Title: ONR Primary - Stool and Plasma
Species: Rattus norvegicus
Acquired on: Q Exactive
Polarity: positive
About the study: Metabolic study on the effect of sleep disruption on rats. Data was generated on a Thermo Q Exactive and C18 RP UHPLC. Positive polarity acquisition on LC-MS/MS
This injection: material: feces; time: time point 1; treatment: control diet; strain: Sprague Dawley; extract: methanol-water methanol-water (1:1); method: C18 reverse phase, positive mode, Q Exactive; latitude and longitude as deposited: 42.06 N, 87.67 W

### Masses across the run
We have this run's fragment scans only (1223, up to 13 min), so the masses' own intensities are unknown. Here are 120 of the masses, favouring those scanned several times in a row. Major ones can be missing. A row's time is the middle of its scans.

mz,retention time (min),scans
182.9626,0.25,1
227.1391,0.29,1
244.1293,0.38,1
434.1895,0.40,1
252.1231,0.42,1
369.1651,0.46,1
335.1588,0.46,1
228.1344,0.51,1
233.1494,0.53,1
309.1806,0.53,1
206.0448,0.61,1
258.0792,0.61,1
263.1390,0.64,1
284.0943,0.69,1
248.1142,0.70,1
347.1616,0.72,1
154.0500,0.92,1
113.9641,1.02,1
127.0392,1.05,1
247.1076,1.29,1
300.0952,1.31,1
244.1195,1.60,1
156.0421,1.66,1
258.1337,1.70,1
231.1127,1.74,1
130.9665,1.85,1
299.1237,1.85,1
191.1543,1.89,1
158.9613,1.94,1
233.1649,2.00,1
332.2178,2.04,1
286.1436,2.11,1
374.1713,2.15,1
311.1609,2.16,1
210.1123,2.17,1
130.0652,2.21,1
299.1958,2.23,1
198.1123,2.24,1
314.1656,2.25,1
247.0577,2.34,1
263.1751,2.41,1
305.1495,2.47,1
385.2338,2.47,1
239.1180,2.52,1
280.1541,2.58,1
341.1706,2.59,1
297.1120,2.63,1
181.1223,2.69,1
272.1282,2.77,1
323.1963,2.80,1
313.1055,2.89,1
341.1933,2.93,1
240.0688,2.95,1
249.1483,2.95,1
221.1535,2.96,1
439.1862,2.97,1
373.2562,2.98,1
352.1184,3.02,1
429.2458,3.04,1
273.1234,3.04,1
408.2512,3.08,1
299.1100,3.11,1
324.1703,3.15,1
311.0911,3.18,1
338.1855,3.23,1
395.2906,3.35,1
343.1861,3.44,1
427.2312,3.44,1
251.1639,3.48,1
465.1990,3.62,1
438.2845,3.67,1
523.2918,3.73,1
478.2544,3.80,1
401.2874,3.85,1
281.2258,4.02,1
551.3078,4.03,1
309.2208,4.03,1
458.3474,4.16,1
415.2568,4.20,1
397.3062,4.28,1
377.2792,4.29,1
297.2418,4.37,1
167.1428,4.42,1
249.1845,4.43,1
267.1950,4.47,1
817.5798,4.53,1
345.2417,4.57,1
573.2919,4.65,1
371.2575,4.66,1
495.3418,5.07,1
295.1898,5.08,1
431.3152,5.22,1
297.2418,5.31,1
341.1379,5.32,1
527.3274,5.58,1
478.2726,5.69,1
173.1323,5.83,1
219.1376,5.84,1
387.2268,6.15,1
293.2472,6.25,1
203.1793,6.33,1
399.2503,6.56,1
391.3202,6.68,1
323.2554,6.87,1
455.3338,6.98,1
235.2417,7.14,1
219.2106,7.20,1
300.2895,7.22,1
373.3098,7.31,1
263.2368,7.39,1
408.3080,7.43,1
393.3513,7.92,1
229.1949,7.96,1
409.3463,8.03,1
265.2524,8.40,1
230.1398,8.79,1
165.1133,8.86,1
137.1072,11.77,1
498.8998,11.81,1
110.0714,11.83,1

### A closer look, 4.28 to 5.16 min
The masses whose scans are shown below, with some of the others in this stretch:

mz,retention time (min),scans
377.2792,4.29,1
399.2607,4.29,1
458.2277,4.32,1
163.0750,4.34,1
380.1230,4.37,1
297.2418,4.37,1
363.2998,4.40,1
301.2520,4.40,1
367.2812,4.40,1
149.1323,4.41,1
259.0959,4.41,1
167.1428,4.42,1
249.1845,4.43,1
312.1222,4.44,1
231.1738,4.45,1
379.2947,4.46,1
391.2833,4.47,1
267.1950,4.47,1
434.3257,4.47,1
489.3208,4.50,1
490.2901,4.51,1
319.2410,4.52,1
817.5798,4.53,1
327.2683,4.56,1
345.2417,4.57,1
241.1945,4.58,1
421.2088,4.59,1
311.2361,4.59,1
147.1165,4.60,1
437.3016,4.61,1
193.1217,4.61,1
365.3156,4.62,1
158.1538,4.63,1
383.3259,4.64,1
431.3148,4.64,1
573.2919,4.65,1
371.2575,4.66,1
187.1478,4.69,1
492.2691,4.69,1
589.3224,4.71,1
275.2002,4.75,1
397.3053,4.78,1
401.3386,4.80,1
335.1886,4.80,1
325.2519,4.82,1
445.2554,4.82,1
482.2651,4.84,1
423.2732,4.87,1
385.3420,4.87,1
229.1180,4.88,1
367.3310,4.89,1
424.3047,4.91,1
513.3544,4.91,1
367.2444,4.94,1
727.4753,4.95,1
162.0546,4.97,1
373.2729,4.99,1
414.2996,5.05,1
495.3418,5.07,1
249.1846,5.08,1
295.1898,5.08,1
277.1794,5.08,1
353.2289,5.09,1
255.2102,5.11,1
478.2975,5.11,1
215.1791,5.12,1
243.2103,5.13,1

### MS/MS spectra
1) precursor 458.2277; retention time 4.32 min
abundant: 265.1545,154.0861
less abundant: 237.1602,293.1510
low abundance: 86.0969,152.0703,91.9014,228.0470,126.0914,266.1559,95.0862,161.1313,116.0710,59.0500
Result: Low-mass fragments fit 126.0914 C7H12NO+, 116.0710 C5H10NO2+, 95.0862 C7H11+, 86.0969 C5H12N+.

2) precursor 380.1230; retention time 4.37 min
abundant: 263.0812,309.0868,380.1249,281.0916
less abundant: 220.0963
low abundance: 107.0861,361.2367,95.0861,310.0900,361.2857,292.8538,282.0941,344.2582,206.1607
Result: Ion C20H18N3O5+, likely [M+H]+ of C20H17N3O5; structure open. Estimated probability 0.94.
Assigned peaks: 95.0861 = C7H11+; 107.0861 = C8H11+; 220.0963 = C12H14NO3+ (loss of C8H4N2O2); 263.0812 = C16H11N2O2+ (loss of C4H7NO3); 281.0916 = C16H13N2O3+ (loss of C4H5NO2); 309.0868 = C17H13N2O4+ (loss of C3H5NO); 380.1249 = precursor
Possible structures for C20H17N3O5 [M+H]+ (probability): CC(NC(=O)c1cc2c([nH]c3ccccc32)c(-c2ccc(CO)o2)n1)C(=O)O (in silico) 0.20; other 0.80

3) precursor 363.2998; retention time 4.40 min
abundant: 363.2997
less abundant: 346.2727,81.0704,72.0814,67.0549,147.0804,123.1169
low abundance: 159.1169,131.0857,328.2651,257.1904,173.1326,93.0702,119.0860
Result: Ion C22H39N2O2+, likely [M+H]+ of C22H38N2O2; structure open. Estimated probability 0.76.
Assigned peaks: 67.0549 = C5H7+; 72.0814 = C4H10N+; 81.0704 = C6H9+; 93.0702 = C7H9+; 119.0860 = C9H11+; 123.1169 = C9H15+; 131.0857 = C10H11+; 147.0804 = C10H11O+; 159.1169 = C12H15+; 173.1326 = C13H17+ (loss of C9H22N2O2); 328.2651 = C22H34NO+ (loss of H2O + NH3); 363.2997 = precursor

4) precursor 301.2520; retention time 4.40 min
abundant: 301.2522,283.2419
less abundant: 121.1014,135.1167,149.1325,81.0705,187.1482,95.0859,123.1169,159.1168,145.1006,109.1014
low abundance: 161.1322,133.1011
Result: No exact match. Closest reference: Androsterone, CC12CCC3C(CCC4CC(O)CCC43C)C1CCC2=O ([M+H-H2O]+ 273.2213), shifted by +28.0313 (+C2H4). That gives C21H33O+. The link is tentative.
Assigned peaks: 81.0705 = C6H9+; 95.0859 = C7H11+; 109.1014 = C8H13+ (loss of C13H20O); 121.1014 = C9H13+ (loss of C12H20O); 123.1169 = C9H15+ (loss of C12H18O); 133.1011 = C10H13+ (loss of C11H20O); 135.1167 = C10H15+ (loss of C11H18O); 145.1006 = C11H13+ (loss of C10H20O); 149.1325 = C11H17+ (loss of C10H16O); 159.1168 = C12H15+ (loss of C9H18O); 161.1322 = C12H17+ (loss of C9H16O); 187.1482 = C14H19+ (loss of C7H14O); 283.2419 = C21H31+ (loss of H2O); 301.2522 = precursor

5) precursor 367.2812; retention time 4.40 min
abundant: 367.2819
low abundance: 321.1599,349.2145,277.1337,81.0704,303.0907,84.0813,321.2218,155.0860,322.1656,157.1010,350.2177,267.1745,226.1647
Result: Low-mass fragments fit 157.1010 C12H13+, 155.0860 C12H11+, 84.0813 C5H10N+, 81.0704 C6H9+. Possible markers: 84.0813 (lysine or pipecolate immonium).

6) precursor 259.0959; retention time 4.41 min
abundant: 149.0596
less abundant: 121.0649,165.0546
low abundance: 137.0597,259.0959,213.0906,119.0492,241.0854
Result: Composition C15H15O4+; not identified further. Estimated probability 1.00. Class: Stilbenes.
Assigned peaks: 119.0492 = C8H7O+ (loss of C7H8O3); 121.0649 = C8H9O+ (loss of C7H6O3); 137.0597 = C8H9O2+ (loss of C7H6O2); 149.0596 = C9H9O2+ (loss of C6H6O2); 165.0546 = C9H9O3+ (loss of C6H6O); 213.0906 = C14H13O2+ (loss of CH2O2); 259.0959 = precursor

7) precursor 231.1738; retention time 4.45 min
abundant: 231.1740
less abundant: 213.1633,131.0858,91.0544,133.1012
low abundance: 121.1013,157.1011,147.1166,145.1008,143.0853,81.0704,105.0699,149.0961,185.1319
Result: Losses from the precursor: H2O to 213.1633, C2H6O to 185.1319. Low-mass fragments fit 157.1011 C12H13+, 147.1166 C11H15+, 145.1008 C11H13+, 143.0853 C11H11+, 133.1012 C10H13+, 131.0858 C10H11+, 121.1013 C9H13+, 105.0699 C8H9+, 91.0544 C7H7+, 81.0704 C6H9+. Possible markers: 91.0544 (benzyl or tropylium).

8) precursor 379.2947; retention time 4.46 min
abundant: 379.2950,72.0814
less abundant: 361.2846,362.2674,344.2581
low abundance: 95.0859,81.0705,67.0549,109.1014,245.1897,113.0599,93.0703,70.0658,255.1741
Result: Ion C22H39N2O3+, likely [M+H]+ of C22H38N2O3; structure open. Estimated probability 0.84.
Assigned peaks: 67.0549 = C5H7+; 70.0658 = C4H8N+; 72.0814 = C4H10N+; 81.0705 = C6H9+; 93.0703 = C7H9+; 95.0859 = C7H11+; 109.1014 = C8H13+; 113.0599 = C6H9O2+; 245.1897 = C17H25O+ (loss of C5H14N2O2); 344.2581 = C22H34NO2+ (loss of H2O + NH3); 361.2846 = C22H37N2O2+ (loss of H2O); 379.2950 = precursor

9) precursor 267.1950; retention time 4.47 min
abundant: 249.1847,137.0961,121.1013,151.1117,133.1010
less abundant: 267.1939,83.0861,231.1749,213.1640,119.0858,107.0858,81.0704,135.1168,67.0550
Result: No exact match. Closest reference: FA 18:2;O3 ([M+H-2H2O]+ 293.2111), shifted by -26.0157 (-C2H2). That gives C16H27O3+. The formula is firmer than the structure.
Assigned peaks: 67.0550 = C5H7+; 81.0704 = C6H9+ (loss of C10H18O3); 83.0861 = C6H11+ (loss of C10H16O3); 107.0858 = C8H11+ (loss of C8H16O3); 119.0858 = C9H11+ (loss of C7H16O3); 121.1013 = C9H13+ (loss of C7H14O3); 133.1010 = C10H13+ (loss of C6H14O3); 135.1168 = C10H15+ (loss of C6H12O3); 137.0961 = C9H13O+ (loss of C7H14O2); 151.1117 = C10H15O+ (loss of C6H12O2); 213.1640 = C16H21+ (loss of 3 H2O); 231.1749 = C16H23O+ (loss of 2 H2O); 249.1847 = C16H25O2+ (loss of H2O); 267.1939 = precursor

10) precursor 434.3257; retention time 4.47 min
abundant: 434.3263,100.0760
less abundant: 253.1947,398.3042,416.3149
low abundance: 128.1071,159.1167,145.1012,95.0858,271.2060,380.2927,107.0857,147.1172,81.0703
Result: Composition C26H44NO4+; not identified further. Estimated probability 1.00.
Assigned peaks: 81.0703 = C6H9+; 95.0858 = C7H11+; 100.0760 = C5H10NO+; 107.0857 = C8H11+; 128.1071 = C7H14NO+; 145.1012 = C11H13+; 147.1172 = C11H15+; 159.1167 = C12H15+; 271.2060 = C19H27O+ (loss of C7H17NO3); 380.2927 = C23H40O4+•; 416.3149 = C26H42NO3+ (loss of H2O); 434.3263 = precursor

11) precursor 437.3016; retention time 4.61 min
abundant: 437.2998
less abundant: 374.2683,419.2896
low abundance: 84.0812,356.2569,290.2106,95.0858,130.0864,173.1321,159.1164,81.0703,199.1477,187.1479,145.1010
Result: Level 4: C24H40N2O5 | [M+H]+.
Assigned peaks: 81.0703 = C6H9+; 84.0812 = C5H10N+; 95.0858 = C7H11+; 130.0864 = C6H12NO2+; 145.1010 = C11H13+; 159.1164 = C12H15+; 173.1321 = C13H17+; 187.1479 = C14H19+; 199.1477 = C15H19+; 374.2683 = C23H36NO3+ (loss of CH5NO2); 419.2896 = C24H39N2O4+ (loss of H2O); 437.2998 = precursor

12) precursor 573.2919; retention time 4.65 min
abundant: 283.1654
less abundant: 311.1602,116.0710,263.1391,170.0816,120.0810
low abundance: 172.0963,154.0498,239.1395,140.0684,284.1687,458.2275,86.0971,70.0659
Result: Low-mass fragments fit 170.0816 C8H12NO3+, 120.0810 C8H10N+, 116.0710 C5H10NO2+, 86.0971 C5H12N+, 70.0659 C4H8N+. Possible markers: 120.0810 (phenylalanine immonium).

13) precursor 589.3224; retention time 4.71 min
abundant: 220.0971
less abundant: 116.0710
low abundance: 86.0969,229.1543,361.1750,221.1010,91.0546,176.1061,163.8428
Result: Tentative composition C30H45N4O8+. Estimated probability 0.66.
Assigned peaks: 86.0969 = C5H12N+; 91.0546 = C7H7+; 116.0710 = C5H10NO2+; 220.0971 = C12H14NO3+; 229.1543 = C11H21N2O3+; 361.1750 = C19H25N2O5+

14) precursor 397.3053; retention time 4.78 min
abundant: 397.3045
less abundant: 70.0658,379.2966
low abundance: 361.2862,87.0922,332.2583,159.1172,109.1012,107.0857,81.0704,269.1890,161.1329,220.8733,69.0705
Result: Tentative composition C22H41N2O4+. Estimated probability 0.65.
Assigned peaks: 69.0705 = C5H9+; 70.0658 = C4H8N+; 81.0704 = C6H9+; 87.0922 = C4H11N2+; 107.0857 = C8H11+; 109.1012 = C8H13+; 159.1172 = C12H15+; 161.1329 = C12H17+; 332.2583 = C21H34NO2+; 361.2862 = C22H37N2O2+ (loss of 2 H2O); 379.2966 = C22H39N2O3+ (loss of H2O); 397.3045 = precursor

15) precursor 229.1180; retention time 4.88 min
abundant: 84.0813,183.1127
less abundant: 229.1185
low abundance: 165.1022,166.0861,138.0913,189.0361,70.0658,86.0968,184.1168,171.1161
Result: Ion C10H17N2O4+, likely [M+H]+ of C10H16N2O4; structure open. Estimated probability 0.90. Class: Carboxylic acids and derivatives.
Assigned peaks: 70.0658 = C4H8N+ (loss of C6H9NO4); 84.0813 = C5H10N+ (loss of C5H7NO4); 86.0968 = C5H12N+ (loss of C5H5NO4); 138.0913 = C8H12NO+ (loss of C2H5NO3); 165.1022 = C9H13N2O+ (loss of CH2O2 + H2O); 166.0861 = C9H12NO2+ (loss of CH5NO2); 183.1127 = C9H15N2O2+ (loss of CH2O2); 229.1185 = precursor
Possible structures for C10H16N2O4 [M+H]+ (probability): 2-amino-6-{[(prop-2-yn-1-yloxy)carbonyl]amino}hexanoic acid, C#CCOC(=O)NCCCCC(N)C(=O)O 0.13; 2-amino-6-(2,5-dioxopyrrolidin-1-yl)hexanoic acid, NC(CCCCN1C(=O)CCC1=O)C(=O)O 0.06; other 0.81

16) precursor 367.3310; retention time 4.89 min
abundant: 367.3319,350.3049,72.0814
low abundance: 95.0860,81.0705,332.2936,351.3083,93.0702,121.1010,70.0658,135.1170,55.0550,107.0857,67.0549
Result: Composition C22H43N2O2+; not identified further. Estimated probability 0.99.
Assigned peaks: 55.0550 = C4H7+; 67.0549 = C5H7+; 70.0658 = C4H8N+; 72.0814 = C4H10N+; 81.0705 = C6H9+; 93.0702 = C7H9+; 95.0860 = C7H11+; 107.0857 = C8H11+; 121.1010 = C9H13+; 135.1170 = C10H15+; 350.3049 = C22H40NO2+ (loss of NH3); 367.3319 = precursor

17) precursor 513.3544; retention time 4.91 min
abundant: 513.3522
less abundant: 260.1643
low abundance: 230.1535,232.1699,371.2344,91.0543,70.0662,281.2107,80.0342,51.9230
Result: Low-mass fragments fit 91.0543 C7H7+. Possible markers: 91.0543 (benzyl or tropylium).

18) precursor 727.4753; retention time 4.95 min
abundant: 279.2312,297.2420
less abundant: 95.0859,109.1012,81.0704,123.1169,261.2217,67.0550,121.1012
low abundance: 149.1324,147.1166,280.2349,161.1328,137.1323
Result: Low-mass fragments fit 161.1328 C12H17+, 149.1324 C11H17+, 147.1166 C11H15+, 137.1323 C10H17+, 123.1169 C9H15+, 121.1012 C9H13+, 109.1012 C8H13+, 95.0859 C7H11+, 81.0704 C6H9+, 67.0550 C5H7+. Tentative formulas, best first: C41H68NaO9+ 0.19; C43H67O9+ 0.13.

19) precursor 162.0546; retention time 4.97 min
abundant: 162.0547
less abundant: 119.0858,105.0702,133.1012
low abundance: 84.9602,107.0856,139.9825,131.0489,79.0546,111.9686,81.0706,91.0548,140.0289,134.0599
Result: Tentative composition C9H8NO2+.

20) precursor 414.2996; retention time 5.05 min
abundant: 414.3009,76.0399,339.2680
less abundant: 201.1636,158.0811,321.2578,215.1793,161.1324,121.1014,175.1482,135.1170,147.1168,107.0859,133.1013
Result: Composition C26H40NO3+; not identified further. Estimated probability 1.00.
Assigned peaks: 76.0399 = C2H6NO2+; 107.0859 = C8H11+; 121.1014 = C9H13+; 133.1013 = C10H13+; 135.1170 = C10H15+; 147.1168 = C11H15+; 158.0811 = C7H12NO3+; 161.1324 = C12H17+; 175.1482 = C13H19+; 201.1636 = C15H21+; 215.1793 = C16H23+ (loss of C10H17NO3); 321.2578 = C24H33+ (loss of C2H7NO3); 339.2680 = C24H35O+ (loss of C2H5NO2); 414.3009 = precursor

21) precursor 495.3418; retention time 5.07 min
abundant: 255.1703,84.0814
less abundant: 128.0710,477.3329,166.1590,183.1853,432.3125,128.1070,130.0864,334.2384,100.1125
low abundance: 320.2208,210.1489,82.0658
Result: Composition C27H47N2O6+; not identified further. Estimated probability 0.93.
Assigned peaks: 82.0658 = C5H8N+; 84.0814 = C5H10N+; 100.1125 = C6H14N+; 128.0710 = C6H10NO2+; 128.1070 = C7H14NO+; 130.0864 = C6H12NO2+; 166.1590 = C11H20N+; 183.1853 = C11H23N2+; 210.1489 = C12H20NO2+; 255.1703 = C13H23N2O3+; 334.2384 = C20H32NO3+ (loss of C7H15NO3); 432.3125 = C26H42NO4+ (loss of CH5NO2); 477.3329 = C27H45N2O5+ (loss of H2O)

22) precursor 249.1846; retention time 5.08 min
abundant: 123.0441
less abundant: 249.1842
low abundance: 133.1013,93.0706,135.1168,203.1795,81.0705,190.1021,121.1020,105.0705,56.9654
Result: Tentative composition C16H25O2+. Estimated probability 0.88.
Assigned peaks: 81.0705 = C6H9+ (loss of C10H16O2); 93.0706 = C7H9+ (loss of C9H16O2); 105.0705 = C8H9+ (loss of C8H16O2); 121.1020 = C9H13+ (loss of C7H12O2); 123.0441 = C7H7O2+ (loss of C9H18); 133.1013 = C10H13+ (loss of C6H12O2); 135.1168 = C10H15+ (loss of C6H10O2); 203.1795 = C15H23+ (loss of CH2O2); 249.1842 = precursor

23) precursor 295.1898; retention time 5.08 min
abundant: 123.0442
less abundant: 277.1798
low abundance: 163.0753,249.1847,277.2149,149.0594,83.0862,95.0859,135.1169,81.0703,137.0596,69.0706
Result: Ion C17H27O4+, likely [M+H]+ of C17H26O4; structure open. Estimated probability 0.99.
Assigned peaks: 83.0862 = C6H11+; 123.0442 = C7H7O2+ (loss of C10H20O2); 149.0594 = C9H9O2+ (loss of C8H18O2); 163.0753 = C10H11O2+ (loss of C7H16O2); 249.1847 = C16H25O2+ (loss of CH2O2); 277.1798 = C17H25O3+ (loss of H2O)
Possible structures for C17H26O4 [M+H]+ (probability): O=C(O)CCCCCCCCCCc1cc(O)cc(O)c1 (in silico) 0.20; 11-(3,4-dihydroxyphenyl)undecanoic acid, O=C(O)CCCCCCCCCCc1ccc(O)c(O)c1 0.04; other 0.76

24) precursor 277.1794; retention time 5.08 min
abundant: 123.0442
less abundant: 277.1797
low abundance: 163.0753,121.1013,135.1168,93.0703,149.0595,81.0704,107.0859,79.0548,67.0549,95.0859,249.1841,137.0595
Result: Comes out with scan 23, and together they fit one molecule, C17H26O4, as [M+H]+ there and [M+H-H2O]+ here. So this ion is probably C17H25O3+.
Assigned peaks: 79.0548 = C6H7+ (loss of C11H18O3); 81.0704 = C6H9+ (loss of C11H16O3); 93.0703 = C7H9+ (loss of C10H16O3); 107.0859 = C8H11+ (loss of C9H14O3); 121.1013 = C9H13+ (loss of C8H12O3); 123.0442 = C7H7O2+ (loss of C10H18O); 135.1168 = C10H15+ (loss of C7H10O3); 149.0595 = C9H9O2+ (loss of C8H16O); 163.0753 = C10H11O2+ (loss of C7H14O); 277.1797 = precursor

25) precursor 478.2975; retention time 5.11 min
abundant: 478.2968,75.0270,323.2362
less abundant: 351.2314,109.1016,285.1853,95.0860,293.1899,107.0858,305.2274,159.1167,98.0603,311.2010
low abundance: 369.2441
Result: Ion C27H44NO4S+, likely [M+H]+ of C27H43NO4S; structure open. Estimated probability 0.83. Class: Steroids and steroid derivatives.
Assigned peaks: 75.0270 = C3H7S+; 95.0860 = C7H11+; 98.0603 = C5H8NO+; 107.0858 = C8H11+; 109.1016 = C8H13+; 159.1167 = C12H15+; 285.1853 = C19H25O2+ (loss of C8H19NO2S); 311.2010 = C21H27O2+; 323.2362 = C23H31O+; 351.2314 = C24H31O2+; 369.2441 = C24H33O3+; 478.2968 = precursor
Possible structures for C27H43NO4S [M+H]+ (probability): CSCCNC(=O)CCC(C)C1CCC2C3C(=O)CC4CC(O)CCC4(C)C3CC(=O)C12C (in silico) 0.20; other 0.80

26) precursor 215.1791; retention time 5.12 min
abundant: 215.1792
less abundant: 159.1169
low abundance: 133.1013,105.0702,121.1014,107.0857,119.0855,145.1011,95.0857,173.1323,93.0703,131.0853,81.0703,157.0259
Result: Composition C16H23+; not identified further. Estimated probability 1.00.
Assigned peaks: 81.0703 = C6H9+ (loss of C10H14); 93.0703 = C7H9+ (loss of C9H14); 95.0857 = C7H11+ (loss of C9H12); 105.0702 = C8H9+ (loss of C8H14); 107.0857 = C8H11+ (loss of C8H12); 119.0855 = C9H11+ (loss of C7H12); 121.1014 = C9H13+ (loss of C7H10); 131.0853 = C10H11+ (loss of C6H12); 133.1013 = C10H13+ (loss of C6H10); 145.1011 = C11H13+ (loss of C5H10); 159.1169 = C12H15+ (loss of C4H8); 173.1323 = C13H17+ (loss of C3H6); 215.1792 = precursor

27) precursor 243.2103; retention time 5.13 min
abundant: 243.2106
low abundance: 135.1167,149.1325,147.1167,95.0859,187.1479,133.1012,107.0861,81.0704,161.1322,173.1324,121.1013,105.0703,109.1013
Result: Composition C18H27+; not identified further. Estimated probability 1.00.
Assigned peaks: 81.0704 = C6H9+ (loss of C12H18); 95.0859 = C7H11+ (loss of C11H16); 105.0703 = C8H9+ (loss of C10H18); 107.0861 = C8H11+ (loss of C10H16); 109.1013 = C8H13+ (loss of C10H14); 121.1013 = C9H13+ (loss of C9H14); 133.1012 = C10H13+ (loss of C8H14); 135.1167 = C10H15+ (loss of C8H12); 147.1167 = C11H15+ (loss of C7H12); 149.1325 = C11H17+ (loss of C7H10); 161.1322 = C12H17+ (loss of C6H10); 173.1324 = C13H17+ (loss of C5H10); 187.1479 = C14H19+ (loss of C4H8); 243.2106 = precursor

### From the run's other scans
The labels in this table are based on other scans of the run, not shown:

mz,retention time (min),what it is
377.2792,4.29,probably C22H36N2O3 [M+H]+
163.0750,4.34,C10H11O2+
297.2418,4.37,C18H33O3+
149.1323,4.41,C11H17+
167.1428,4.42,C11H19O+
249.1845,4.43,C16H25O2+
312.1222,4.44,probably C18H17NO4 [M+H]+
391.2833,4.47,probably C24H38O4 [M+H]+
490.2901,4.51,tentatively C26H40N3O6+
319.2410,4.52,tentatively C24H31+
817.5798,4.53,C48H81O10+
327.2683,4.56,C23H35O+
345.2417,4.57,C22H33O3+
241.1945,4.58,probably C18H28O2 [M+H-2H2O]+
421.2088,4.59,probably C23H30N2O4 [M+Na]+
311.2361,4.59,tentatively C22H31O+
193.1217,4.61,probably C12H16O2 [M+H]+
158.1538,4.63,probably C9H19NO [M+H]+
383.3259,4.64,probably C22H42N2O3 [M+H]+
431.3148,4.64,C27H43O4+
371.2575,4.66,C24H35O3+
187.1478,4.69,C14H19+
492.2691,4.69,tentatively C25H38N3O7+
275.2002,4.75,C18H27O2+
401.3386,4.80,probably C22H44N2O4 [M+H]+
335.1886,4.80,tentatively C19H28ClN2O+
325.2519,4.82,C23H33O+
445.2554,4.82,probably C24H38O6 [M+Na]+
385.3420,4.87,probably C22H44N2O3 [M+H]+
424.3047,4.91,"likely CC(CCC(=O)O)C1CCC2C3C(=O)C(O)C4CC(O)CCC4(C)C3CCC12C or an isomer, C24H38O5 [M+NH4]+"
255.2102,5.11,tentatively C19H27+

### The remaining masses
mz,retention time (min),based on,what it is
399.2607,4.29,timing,probably [M+Na]+ of the molecule that gives 377.2792 (C22H36N2O3)
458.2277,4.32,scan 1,unassigned
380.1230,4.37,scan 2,probably C20H17N3O5 [M+H]+
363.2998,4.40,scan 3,probably C22H38N2O2 [M+H]+
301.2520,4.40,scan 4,C21H33O+
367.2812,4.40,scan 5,unassigned
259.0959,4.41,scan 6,C15H15O4+
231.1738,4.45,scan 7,unassigned
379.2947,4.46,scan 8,probably C22H38N2O3 [M+H]+
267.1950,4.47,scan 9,C16H27O3+
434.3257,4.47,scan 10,C26H44NO4+
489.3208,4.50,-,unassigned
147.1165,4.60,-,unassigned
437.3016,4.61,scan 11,probably C24H40N2O5 [M+H]+
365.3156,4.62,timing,probably [M+H-H2O]+ of the molecule that gives 383.3259 (C22H42N2O3)
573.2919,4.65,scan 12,unassigned
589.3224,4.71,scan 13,tentatively C30H45N4O8+
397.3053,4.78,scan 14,tentatively C22H41N2O4+
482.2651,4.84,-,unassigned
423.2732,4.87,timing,probably [M+H]+ of the molecule that gives 445.2554 (C24H38O6)
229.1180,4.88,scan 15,probably C10H16N2O4 [M+H]+
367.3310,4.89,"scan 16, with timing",probably [M+H-H2O]+ of the molecule that gives 385.3420 (C22H44N2O3)
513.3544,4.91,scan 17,unassigned
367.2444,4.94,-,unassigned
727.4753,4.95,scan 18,unassigned
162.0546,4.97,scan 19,tentatively C9H8NO2+
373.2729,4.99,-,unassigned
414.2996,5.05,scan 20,C26H40NO3+
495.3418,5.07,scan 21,C27H47N2O6+
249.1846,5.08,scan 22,tentatively C16H25O2+
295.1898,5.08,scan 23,probably C17H26O4 [M+H]+
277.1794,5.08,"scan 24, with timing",probably [M+H-H2O]+ of the molecule that gives 295.1898 (C17H26O4)
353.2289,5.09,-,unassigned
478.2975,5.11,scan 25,probably C27H43NO4S [M+H]+
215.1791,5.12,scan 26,C16H23+
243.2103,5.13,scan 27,C18H27+

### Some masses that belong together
- At 4.29 min, 2 masses probably come from one molecule, C22H36N2O3: 377.2792 [M+H]+ and 399.2607 [M+Na]+.
- At 4.64 min, 2 masses probably come from one molecule, C22H42N2O3: 383.3259 [M+H]+ and 365.3156 [M+H-H2O]+.
- At 4.82 min, 2 masses probably come from one molecule, C24H38O6: 445.2554 [M+Na]+ and 423.2732 [M+H]+.
- At 4.87 min, 2 masses probably come from one molecule, C22H44N2O3: 385.3420 [M+H]+ and 367.3310 [M+H-H2O]+.
- At 5.08 min, 2 masses probably come from one molecule, C17H26O4: 295.1898 [M+H]+ and 277.1794 [M+H-H2O]+.